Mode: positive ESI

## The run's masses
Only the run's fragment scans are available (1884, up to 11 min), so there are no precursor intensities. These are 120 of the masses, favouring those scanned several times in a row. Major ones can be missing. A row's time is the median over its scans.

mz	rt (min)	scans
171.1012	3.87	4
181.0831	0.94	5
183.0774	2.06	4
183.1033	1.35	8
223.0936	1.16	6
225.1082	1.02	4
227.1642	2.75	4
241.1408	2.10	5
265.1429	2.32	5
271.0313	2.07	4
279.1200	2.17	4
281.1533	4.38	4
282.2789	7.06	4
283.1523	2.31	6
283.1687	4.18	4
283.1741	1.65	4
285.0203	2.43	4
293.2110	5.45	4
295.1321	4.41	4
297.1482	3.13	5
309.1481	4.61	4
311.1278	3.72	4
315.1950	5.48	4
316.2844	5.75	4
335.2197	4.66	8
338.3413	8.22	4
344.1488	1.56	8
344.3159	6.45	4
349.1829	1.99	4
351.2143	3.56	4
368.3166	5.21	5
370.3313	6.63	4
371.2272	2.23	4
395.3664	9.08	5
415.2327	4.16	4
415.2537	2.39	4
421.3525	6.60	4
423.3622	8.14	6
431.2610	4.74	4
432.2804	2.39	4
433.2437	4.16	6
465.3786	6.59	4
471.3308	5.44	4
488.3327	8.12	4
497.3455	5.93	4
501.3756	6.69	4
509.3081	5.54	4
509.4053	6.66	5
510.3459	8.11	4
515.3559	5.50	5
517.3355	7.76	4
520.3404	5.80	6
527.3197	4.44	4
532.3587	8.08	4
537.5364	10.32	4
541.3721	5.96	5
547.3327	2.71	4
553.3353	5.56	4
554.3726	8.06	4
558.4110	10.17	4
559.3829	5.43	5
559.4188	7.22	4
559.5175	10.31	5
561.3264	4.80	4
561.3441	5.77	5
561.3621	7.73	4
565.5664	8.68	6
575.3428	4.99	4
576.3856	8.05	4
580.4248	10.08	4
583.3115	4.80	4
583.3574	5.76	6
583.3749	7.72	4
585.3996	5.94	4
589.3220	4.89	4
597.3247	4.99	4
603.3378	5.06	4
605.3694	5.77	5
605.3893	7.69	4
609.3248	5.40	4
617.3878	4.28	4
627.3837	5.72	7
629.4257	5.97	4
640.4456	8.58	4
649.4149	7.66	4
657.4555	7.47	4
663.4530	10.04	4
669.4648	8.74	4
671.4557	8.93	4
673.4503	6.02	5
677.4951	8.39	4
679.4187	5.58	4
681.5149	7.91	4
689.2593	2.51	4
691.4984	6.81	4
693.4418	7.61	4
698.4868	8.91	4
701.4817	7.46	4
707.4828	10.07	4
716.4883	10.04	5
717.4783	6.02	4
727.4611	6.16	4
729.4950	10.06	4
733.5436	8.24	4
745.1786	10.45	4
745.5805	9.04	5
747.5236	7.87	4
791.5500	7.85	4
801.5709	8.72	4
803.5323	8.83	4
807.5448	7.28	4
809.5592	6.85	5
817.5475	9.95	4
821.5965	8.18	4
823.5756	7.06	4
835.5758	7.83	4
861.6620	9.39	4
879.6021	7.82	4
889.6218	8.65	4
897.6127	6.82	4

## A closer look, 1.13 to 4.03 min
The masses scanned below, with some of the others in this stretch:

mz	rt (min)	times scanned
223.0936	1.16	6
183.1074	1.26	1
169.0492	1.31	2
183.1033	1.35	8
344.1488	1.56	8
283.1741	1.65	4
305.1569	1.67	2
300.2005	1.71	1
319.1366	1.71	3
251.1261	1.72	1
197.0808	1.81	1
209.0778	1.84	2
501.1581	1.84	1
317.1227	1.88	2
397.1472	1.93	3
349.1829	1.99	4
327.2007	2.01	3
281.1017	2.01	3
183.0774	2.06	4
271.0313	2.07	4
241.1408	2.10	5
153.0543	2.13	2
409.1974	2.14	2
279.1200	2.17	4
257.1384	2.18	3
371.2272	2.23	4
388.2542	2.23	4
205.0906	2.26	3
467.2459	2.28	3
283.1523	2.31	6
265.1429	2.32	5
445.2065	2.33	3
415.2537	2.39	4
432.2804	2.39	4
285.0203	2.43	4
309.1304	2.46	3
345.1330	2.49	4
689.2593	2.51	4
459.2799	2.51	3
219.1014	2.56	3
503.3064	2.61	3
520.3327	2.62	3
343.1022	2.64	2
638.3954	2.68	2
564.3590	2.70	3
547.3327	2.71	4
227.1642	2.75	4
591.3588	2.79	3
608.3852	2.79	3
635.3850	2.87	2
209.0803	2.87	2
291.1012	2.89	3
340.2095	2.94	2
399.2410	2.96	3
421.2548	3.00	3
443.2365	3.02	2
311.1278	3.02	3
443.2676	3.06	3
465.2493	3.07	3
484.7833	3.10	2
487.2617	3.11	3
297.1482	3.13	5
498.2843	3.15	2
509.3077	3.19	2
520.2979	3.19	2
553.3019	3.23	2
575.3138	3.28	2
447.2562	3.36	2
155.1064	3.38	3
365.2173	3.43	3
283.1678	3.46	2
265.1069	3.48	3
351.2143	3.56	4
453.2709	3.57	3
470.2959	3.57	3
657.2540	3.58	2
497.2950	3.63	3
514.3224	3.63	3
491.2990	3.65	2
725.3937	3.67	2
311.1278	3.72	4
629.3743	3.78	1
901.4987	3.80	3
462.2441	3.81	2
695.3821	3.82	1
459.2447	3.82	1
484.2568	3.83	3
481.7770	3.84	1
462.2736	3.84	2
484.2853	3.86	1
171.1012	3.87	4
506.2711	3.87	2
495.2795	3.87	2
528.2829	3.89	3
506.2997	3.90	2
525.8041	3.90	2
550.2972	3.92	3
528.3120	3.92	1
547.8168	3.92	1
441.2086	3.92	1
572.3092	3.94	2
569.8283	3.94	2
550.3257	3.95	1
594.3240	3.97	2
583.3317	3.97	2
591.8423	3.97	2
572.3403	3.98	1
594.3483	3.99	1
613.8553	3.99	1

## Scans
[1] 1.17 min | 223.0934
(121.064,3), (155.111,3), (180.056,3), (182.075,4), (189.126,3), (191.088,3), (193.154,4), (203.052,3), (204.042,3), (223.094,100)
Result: Ion formula probably C10H16NaO4+. This scan alone may not settle the call.

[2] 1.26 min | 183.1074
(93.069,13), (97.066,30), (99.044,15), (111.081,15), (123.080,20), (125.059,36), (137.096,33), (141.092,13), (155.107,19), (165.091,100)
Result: Formula: undetermined. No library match.

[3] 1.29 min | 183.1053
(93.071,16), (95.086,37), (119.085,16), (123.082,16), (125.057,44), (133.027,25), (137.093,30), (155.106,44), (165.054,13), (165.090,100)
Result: Formula: undetermined. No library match.

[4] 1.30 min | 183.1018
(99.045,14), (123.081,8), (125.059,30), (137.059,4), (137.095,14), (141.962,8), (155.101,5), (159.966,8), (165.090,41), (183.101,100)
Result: Ion formula C10H15O3+; adduct and structure open. This scan alone may not settle the call.

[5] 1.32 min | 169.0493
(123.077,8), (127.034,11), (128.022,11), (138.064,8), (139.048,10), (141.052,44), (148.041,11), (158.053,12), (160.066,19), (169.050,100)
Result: Ion formula C8H9O4+; adduct and structure open. This scan alone may not settle the call.

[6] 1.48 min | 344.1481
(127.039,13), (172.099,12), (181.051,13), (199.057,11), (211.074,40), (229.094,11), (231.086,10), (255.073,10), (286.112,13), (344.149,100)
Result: Ion formula probably C19H22NO5+. This scan alone may not settle the call.

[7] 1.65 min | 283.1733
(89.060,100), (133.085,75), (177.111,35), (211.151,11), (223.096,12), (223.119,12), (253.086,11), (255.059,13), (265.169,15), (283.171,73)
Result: Low-mass fragments fit 89.060 C4H9O2+. Possible markers: 89.060 (polyethylene glycol unit). Formula: undetermined. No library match.

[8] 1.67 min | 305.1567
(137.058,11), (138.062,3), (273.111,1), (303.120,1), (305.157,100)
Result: Ion formula C12H26NaO7+; adduct and structure open. Another ion of the same compound would help confirm this.

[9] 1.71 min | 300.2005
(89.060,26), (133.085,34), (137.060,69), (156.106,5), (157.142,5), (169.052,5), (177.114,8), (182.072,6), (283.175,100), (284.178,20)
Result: [M+NH4]+ of C12H26O7; best candidate, uncertain: Hexaethylene glycol, OCCOCCOCCOCCOCCOCCO. This scan alone may not settle the call.
Candidates for C12H26O7 [M+NH4]+, with the chance of each:
- Hexaethylene glycol, OCCOCCOCCOCCOCCOCCO 0.52
- other 0.48
Annotated peaks:
- 283.175: C12H27O7+ (loss of NH3)
- 137.060: C8H9O2+
- 133.085: C6H13O3+
- 89.060: C4H9O2+

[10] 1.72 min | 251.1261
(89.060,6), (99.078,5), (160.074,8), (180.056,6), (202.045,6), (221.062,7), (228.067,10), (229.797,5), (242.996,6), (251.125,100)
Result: Ion formula probably C12H20NaO4+. This scan alone may not settle the call.

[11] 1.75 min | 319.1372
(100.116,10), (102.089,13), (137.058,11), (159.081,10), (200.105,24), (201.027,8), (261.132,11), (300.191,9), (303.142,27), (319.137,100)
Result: Ion formula probably C12H24NaO8+. This scan alone may not settle the call.

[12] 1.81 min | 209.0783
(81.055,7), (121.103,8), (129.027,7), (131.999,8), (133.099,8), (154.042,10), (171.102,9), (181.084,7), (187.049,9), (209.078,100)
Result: Ion formula probably C9H14NaO4+. This scan alone may not settle the call.

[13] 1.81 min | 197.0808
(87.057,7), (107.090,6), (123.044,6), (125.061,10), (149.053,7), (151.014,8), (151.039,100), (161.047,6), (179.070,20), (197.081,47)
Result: [M+H]+ of C10H12O4; best candidate, uncertain: beta-Hydroxypropiovanillone, COc1cc(C(=O)CCO)ccc1O. Class: Organooxygen compounds. This scan alone may not settle the call.
Candidates for C10H12O4 [M+H]+, with the chance of each:
- beta-Hydroxypropiovanillone, COc1cc(C(=O)CCO)ccc1O 0.54
- 3-hydroxy-1-(3-hydroxy-4-methoxyphenyl)propan-1-one, COc1ccc(C(=O)CCO)cc1O 0.03
- other 0.43
Annotated peaks:
- 197.081: precursor
- 179.070: C10H11O3+ (loss of H2O)
- 151.039: C8H7O3+ (loss of C2H6O)
- 123.044: C7H7O2+ (loss of C3H6O2)

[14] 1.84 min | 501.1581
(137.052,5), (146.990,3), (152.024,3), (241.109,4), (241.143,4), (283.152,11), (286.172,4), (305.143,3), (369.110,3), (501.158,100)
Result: Ion formula probably C20H30NaO13+. This scan alone may not settle the call.

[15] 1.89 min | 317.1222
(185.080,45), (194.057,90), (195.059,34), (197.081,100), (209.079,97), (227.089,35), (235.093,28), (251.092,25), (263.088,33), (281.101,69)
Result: Ion formula C14H21O8+; adduct and structure open. This scan alone may not settle the call.

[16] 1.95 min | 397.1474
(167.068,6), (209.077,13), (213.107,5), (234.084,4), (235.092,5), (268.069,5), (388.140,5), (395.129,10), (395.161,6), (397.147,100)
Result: Ion formula probably C17H26NaO9+. This scan alone may not settle the call.

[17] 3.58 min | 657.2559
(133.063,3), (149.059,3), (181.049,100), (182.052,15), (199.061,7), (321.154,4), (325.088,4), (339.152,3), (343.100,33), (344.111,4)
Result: Ion formula probably C34H41O13+.
Annotated peaks:
- 343.100: C15H19O9+
- 321.154: C14H25O8+
- 181.049: C9H9O4+

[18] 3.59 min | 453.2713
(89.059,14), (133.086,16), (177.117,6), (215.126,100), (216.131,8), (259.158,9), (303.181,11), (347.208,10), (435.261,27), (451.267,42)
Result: Ion formula probably C21H41O10+. This scan alone may not settle the call.

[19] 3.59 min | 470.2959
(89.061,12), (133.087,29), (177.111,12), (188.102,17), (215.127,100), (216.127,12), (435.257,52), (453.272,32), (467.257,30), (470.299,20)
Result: Ion C21H44NO10+, likely [M+NH4]+ of C21H40O10; structure open. This scan alone may not settle the call.
Candidates for C21H40O10 [M+NH4]+, with the chance of each:
- O=C(O)CCCCCCCC(=O)OCCOCCOCCOCCOCCOCCO (in silico) 0.14
- other 0.86
Annotated peaks:
- 470.299: precursor
- 435.257: C21H39O9+ (loss of H2O + NH3)
- 215.127: C11H19O4+
- 177.111: C8H17O4+
- 133.087: C6H13O3+

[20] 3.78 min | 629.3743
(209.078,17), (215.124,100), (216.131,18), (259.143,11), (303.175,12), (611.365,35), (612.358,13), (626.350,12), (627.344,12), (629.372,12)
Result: Ion formula C29H57O14+; adduct and structure open. This scan alone may not settle the call. Much of the strong signal is not assigned to this ion.

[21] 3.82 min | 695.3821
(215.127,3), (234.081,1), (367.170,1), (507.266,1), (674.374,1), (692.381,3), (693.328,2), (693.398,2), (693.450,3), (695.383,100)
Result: Ion formula C31H60NaO15+; adduct and structure open. Another ion of the same compound would help confirm this.

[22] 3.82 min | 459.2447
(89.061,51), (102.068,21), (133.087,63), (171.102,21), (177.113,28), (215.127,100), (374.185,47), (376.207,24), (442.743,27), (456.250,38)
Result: Low-mass fragments fit 171.102 C9H15O3+. Formula: undetermined. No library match.

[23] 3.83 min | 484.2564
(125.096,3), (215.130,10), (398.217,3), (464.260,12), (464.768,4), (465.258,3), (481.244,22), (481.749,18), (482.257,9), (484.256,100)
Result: Low-mass fragments fit 125.096 C8H13O+. Formula: undetermined. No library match.

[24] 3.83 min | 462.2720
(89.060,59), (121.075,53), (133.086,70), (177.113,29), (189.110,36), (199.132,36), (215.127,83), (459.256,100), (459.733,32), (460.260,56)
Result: Low-mass fragments fit 133.086 C6H13O3+, 89.060 C4H9O2+. Possible markers: 133.086 (polyethylene glycol unit), 89.060 (polyethylene glycol unit). Formula: undetermined. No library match.

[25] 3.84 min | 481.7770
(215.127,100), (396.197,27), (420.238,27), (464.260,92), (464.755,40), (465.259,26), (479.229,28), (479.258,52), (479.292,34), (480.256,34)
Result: Formula: undetermined. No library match.

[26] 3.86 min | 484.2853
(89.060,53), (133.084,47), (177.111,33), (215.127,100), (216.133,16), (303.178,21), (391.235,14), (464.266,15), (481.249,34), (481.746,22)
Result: Low-mass fragments fit 89.060 C4H9O2+. Possible markers: 89.060 (polyethylene glycol unit). Formula: undetermined. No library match.

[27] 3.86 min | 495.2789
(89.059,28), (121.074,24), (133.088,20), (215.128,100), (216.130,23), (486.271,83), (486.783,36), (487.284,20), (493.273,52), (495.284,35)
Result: Ion formula probably C23H43O11+. This scan alone may not settle the call. Much of the strong signal is not assigned to this ion.

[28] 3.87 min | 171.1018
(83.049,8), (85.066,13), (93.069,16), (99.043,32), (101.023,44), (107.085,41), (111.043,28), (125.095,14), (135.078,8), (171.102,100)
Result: Ion C9H15O3+, likely [M+H]+ of C9H14O3; structure open. This scan alone may not settle the call.
Candidates for C9H14O3 [M+H]+, with the chance of each:
- 4-methoxy-2-propyl-2,3-dihydropyran-6-one, CCCC1CC(OC)=CC(=O)O1 0.10
- other 0.90
Annotated peaks:
- 171.102: precursor
- 107.085: C8H11+ (loss of CH2O2 + H2O)
- 101.023: C4H5O3+ (loss of C5H10)
- 99.043: C5H7O2+ (loss of C4H8O)
- 93.069: C7H9+ (loss of C2H6O3)
- 83.049: C5H7O+ (loss of C4H8O2)

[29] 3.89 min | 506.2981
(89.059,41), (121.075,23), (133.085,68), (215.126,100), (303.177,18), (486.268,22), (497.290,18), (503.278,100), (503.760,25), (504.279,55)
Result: Low-mass fragments fit 89.059 C4H9O2+. Possible markers: 89.059 (polyethylene glycol unit). Formula: undetermined. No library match.

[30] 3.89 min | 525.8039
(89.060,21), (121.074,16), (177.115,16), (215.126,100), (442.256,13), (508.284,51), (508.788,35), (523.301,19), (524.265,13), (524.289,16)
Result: Low-mass fragments fit 89.060 C4H9O2+. Possible markers: 89.060 (polyethylene glycol unit). Formula: undetermined. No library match.

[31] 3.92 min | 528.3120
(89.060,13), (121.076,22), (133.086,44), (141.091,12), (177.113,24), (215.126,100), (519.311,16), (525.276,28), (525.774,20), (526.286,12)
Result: Low-mass fragments fit 141.091 C8H13O2+, 133.086 C6H13O3+, 121.076 C7H9N2+, 89.060 C4H9O2+. Possible markers: 133.086 (polyethylene glycol unit). Formula: undetermined. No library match.

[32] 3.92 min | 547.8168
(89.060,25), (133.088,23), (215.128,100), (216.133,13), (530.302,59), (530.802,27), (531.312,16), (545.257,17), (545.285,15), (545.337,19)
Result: Low-mass fragments fit 89.060 C4H9O2+. Possible markers: 89.060 (polyethylene glycol unit). Formula: undetermined. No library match.

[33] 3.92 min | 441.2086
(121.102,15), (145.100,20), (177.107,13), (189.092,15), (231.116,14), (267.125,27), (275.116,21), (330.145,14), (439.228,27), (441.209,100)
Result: Ion formula probably C20H34NaO9+. Another ion of the same compound would help confirm this.

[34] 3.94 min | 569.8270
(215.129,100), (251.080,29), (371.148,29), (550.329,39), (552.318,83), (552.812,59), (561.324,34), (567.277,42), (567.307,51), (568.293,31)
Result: Formula: undetermined. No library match.

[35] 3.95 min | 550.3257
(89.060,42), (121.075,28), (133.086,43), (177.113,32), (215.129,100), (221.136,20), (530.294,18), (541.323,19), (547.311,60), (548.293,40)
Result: Low-mass fragments fit 121.075 C7H9N2+, 89.060 C4H9O2+. Possible markers: 89.060 (polyethylene glycol unit). Formula: undetermined. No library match.

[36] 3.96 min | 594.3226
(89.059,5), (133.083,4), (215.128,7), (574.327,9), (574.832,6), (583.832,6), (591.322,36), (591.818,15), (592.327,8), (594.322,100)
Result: Ion formula probably C24H49N3NaO12+. Another ion of the same compound would help confirm this.

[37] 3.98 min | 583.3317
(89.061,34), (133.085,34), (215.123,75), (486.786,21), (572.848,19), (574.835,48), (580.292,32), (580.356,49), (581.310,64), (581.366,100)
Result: Formula: undetermined. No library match.

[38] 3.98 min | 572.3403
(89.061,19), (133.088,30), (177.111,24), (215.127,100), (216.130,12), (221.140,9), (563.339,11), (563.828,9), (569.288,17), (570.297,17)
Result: [M+H]+ of C24H49N3O12; best candidate, uncertain: [N-]=[N+]=NCCOCCOCCOCCOCCOCCOCCOCCOCCOCCOCCOCCO. This scan alone may not settle the call.
Candidates for C24H49N3O12 [M+H]+, with the chance of each:
- [N-]=[N+]=NCCOCCOCCOCCOCCOCCOCCOCCOCCOCCOCCOCCO 0.68
- other 0.32
Annotated peaks:
- 215.127: C11H19O4+
- 133.088: C9H11N+•

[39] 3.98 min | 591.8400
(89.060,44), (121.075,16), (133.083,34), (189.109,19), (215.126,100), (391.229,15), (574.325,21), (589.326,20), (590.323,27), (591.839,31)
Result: Low-mass fragments fit 121.075 C7H9N2+, 89.060 C4H9O2+. Possible markers: 89.060 (polyethylene glycol unit). Formula: undetermined. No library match.

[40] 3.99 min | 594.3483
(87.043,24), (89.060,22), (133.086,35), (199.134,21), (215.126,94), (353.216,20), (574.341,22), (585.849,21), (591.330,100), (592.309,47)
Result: Ion formula probably C28H52NO12+.

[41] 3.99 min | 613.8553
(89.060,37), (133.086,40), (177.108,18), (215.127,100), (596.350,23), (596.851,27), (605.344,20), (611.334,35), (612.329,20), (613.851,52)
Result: Low-mass fragments fit 133.086 C6H13O3+, 89.060 C4H9O2+. Possible markers: 133.086 (polyethylene glycol unit), 89.060 (polyethylene glycol unit). Formula: undetermined. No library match.

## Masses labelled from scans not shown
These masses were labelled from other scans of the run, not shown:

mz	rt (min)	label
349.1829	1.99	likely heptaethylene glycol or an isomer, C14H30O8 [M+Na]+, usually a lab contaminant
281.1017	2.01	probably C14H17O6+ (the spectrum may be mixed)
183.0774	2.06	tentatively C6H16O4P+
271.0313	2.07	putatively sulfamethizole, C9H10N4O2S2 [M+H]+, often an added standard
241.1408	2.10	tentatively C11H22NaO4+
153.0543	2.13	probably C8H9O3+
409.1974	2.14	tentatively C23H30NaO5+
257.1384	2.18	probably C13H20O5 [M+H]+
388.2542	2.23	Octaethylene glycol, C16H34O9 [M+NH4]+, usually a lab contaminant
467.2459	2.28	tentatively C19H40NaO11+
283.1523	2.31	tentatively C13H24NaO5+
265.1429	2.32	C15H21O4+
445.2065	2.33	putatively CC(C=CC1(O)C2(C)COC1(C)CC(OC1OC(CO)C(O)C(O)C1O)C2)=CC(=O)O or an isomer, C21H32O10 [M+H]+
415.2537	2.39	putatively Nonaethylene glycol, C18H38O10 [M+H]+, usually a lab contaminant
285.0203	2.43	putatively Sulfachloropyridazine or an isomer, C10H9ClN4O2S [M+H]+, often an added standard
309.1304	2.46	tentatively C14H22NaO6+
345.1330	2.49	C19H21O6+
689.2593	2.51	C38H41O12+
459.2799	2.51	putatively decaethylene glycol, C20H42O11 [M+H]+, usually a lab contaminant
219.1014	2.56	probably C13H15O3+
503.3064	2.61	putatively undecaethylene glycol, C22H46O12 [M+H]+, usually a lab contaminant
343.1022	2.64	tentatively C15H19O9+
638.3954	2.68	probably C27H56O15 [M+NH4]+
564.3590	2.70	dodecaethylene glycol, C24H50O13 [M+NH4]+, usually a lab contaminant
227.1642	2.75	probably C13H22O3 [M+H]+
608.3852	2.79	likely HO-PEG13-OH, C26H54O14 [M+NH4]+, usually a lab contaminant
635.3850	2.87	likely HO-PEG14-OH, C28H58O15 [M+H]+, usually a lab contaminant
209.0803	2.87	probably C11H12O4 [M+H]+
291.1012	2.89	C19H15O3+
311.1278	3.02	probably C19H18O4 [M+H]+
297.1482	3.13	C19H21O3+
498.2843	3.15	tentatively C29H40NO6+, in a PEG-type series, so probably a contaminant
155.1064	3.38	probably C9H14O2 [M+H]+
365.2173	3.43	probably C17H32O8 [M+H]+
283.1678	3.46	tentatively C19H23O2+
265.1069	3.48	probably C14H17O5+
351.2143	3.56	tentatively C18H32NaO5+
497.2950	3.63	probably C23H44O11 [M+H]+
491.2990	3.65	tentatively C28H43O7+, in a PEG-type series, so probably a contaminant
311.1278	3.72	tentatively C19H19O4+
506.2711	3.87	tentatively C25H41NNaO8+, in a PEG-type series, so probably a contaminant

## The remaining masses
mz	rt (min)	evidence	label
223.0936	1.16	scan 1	tentatively C10H16NaO4+
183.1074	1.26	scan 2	unlabelled
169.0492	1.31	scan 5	probably C8H9O4+
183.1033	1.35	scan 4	probably C10H15O3+
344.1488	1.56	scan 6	tentatively C19H22NO5+
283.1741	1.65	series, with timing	probably [M+H]+ of the molecule that gives 300.2005 (tentatively Hexaethylene glycol), usually a lab contaminant
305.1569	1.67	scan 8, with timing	probably [M+Na]+ of the molecule that gives 300.2005 (tentatively Hexaethylene glycol), usually a lab contaminant
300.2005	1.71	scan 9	tentatively Hexaethylene glycol, C12H26O7 [M+NH4]+, usually a lab contaminant
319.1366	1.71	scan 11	tentatively C12H24NaO8+
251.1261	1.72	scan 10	tentatively C12H20NaO4+
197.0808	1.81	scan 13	tentatively beta-Hydroxypropiovanillone, C10H12O4 [M+H]+
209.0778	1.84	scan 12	tentatively C9H14NaO4+
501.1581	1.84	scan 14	tentatively C20H30NaO13+
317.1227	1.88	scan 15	probably C14H21O8+
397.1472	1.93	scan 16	tentatively C17H26NaO9+
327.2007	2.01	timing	probably [M+H]+ of the molecule that gives 349.1829 (likely heptaethylene glycol or an isomer), usually a lab contaminant
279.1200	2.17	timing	probably [M+Na]+ of the molecule that gives 257.1384 (C13H20O5)
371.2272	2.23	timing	probably [M+H]+ of the molecule that gives 388.2542 (Octaethylene glycol), usually a lab contaminant
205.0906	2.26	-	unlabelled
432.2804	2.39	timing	probably [M+NH4]+ of the molecule that gives 415.2537 (putatively Nonaethylene glycol), usually a lab contaminant
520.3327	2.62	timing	probably [M+NH4]+ of the molecule that gives 503.3064 (putatively undecaethylene glycol), usually a lab contaminant
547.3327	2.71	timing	probably [M+H]+ of the molecule that gives 564.3590 (dodecaethylene glycol), usually a lab contaminant
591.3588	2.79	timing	probably [M+H]+ of the molecule that gives 608.3852 (likely HO-PEG13-OH), usually a lab contaminant
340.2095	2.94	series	probably an ethoxylated polymer, one of a series with steps of C2H4O
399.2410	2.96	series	probably an ethoxylated polymer, one of a series with steps of C2H4O
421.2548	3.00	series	probably an ethoxylated polymer, one of a series with steps of C2H4O
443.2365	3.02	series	probably an ethoxylated polymer, one of a series with steps of C2H4O
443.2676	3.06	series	probably an ethoxylated polymer, one of a series with steps of C2H4O
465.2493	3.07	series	probably an ethoxylated polymer, one of a series with steps of C2H4O
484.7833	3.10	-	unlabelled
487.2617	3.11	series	probably an ethoxylated polymer, one of a series with steps of C2H4O
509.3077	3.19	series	probably an ethoxylated polymer, one of a series with steps of C2H4O
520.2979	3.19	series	probably an ethoxylated polymer, one of a series with steps of C2H4O
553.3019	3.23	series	probably an ethoxylated polymer, one of a series with steps of C2H4O
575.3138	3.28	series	probably an ethoxylated polymer, one of a series with steps of C2H4O
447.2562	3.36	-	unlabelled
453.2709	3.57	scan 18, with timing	probably [M+H]+ of the molecule that gives 470.2959 (C21H40O10), in a PEG-type series, so probably a contaminant
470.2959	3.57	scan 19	probably C21H40O10 [M+NH4]+, in a PEG-type series, so probably a contaminant
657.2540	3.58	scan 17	tentatively C34H41O13+
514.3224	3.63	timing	probably [M+NH4]+ of the molecule that gives 497.2950 (C23H44O11)
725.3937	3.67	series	probably an ethoxylated polymer, one of a series with steps of C2H4O
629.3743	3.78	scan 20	probably C29H57O14+ (the spectrum may be mixed)
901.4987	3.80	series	probably an ethoxylated polymer, one of a series with steps of C2H4O
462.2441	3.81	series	probably an ethoxylated polymer, one of a series with steps of C2H4O
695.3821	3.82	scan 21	probably C31H60NaO15+
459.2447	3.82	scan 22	unlabelled
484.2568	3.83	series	probably an ethoxylated polymer, one of a series with steps of C2H4O
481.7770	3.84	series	probably an ethoxylated polymer, one of a series with steps of C2H4O
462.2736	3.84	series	probably an ethoxylated polymer, one of a series with steps of C2H4O
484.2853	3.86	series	probably an ethoxylated polymer, one of a series with steps of C2H4O
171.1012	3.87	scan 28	probably C9H14O3 [M+H]+
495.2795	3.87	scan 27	tentatively C23H43O11+ (the spectrum may be mixed), in a PEG-type series, so probably a contaminant
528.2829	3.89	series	probably an ethoxylated polymer, one of a series with steps of C2H4O
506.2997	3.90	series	probably an ethoxylated polymer, one of a series with steps of C2H4O
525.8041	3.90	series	probably an ethoxylated polymer, one of a series with steps of C2H4O
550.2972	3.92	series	probably an ethoxylated polymer, one of a series with steps of C2H4O
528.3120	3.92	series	probably an ethoxylated polymer, one of a series with steps of C2H4O
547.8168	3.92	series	probably an ethoxylated polymer, one of a series with steps of C2H4O
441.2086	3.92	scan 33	tentatively C20H34NaO9+
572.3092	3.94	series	probably an ethoxylated polymer, one of a series with steps of C2H4O
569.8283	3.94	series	probably an ethoxylated polymer, one of a series with steps of C2H4O
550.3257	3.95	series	probably an ethoxylated polymer, one of a series with steps of C2H4O
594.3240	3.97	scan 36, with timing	probably [M+Na]+ of the molecule that gives 572.3403 (C24H49N3O12), usually a lab contaminant
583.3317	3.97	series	probably an ethoxylated polymer, one of a series with steps of C2H4O
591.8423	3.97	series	probably an ethoxylated polymer, one of a series with steps of C2H4O
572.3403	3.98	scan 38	tentatively [N-]=[N+]=NCCOCCOCCOCCOCCOCCOCCOCCOCCOCCOCCOCCO, C24H49N3O12 [M+H]+, usually a lab contaminant
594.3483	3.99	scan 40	tentatively C28H52NO12+
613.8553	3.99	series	probably an ethoxylated polymer, one of a series with steps of C2H4O

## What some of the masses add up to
- At 1.71 min, 3 masses probably come from one molecule, tentatively Hexaethylene glycol (C12H26O7), usually a lab contaminant: 300.2005 [M+NH4]+, 283.1741 [M+H]+ and 305.1569 [M+Na]+.
- At 1.99 min, 2 masses probably come from one molecule, likely heptaethylene glycol or an isomer (C14H30O8), usually a lab contaminant: 349.1829 [M+Na]+ and 327.2007 [M+H]+.
- At 2.18 min, 2 masses probably come from one molecule, C13H20O5: 257.1384 [M+H]+ and 279.1200 [M+Na]+.
- At 2.23 min, 2 masses probably come from one molecule, Octaethylene glycol (C16H34O9), usually a lab contaminant: 388.2542 [M+NH4]+ and 371.2272 [M+H]+.
- At 2.39 min, 2 masses probably come from one molecule, putatively Nonaethylene glycol (C18H38O10), usually a lab contaminant: 415.2537 [M+H]+ and 432.2804 [M+NH4]+.
- At 2.61 min, 2 masses probably come from one molecule, putatively undecaethylene glycol (C22H46O12), usually a lab contaminant: 503.3064 [M+H]+ and 520.3327 [M+NH4]+.
- At 2.70 min, 2 masses probably come from one molecule, dodecaethylene glycol (C24H50O13), usually a lab contaminant: 564.3590 [M+NH4]+ and 547.3327 [M+H]+.
- At 2.79 min, 2 masses probably come from one molecule, likely HO-PEG13-OH (C26H54O14), usually a lab contaminant: 608.3852 [M+NH4]+ and 591.3588 [M+H]+.
- At 3.57 min, 2 masses probably come from one molecule, C21H40O10, in a PEG-type series, so probably a contaminant: 470.2959 [M+NH4]+ and 453.2709 [M+H]+.
- At 3.63 min, 2 masses probably come from one molecule, C23H44O11: 497.2950 [M+H]+ and 514.3224 [M+NH4]+.
- At 3.98 min, 2 masses probably come from one molecule, tentatively [N-]=[N+]=NCCOCCOCCOCCOCCOCCOCCOCCOCCOCCOCCOCCO (C24H49N3O12), usually a lab contaminant: 572.3403 [M+H]+ and 594.3240 [M+Na]+.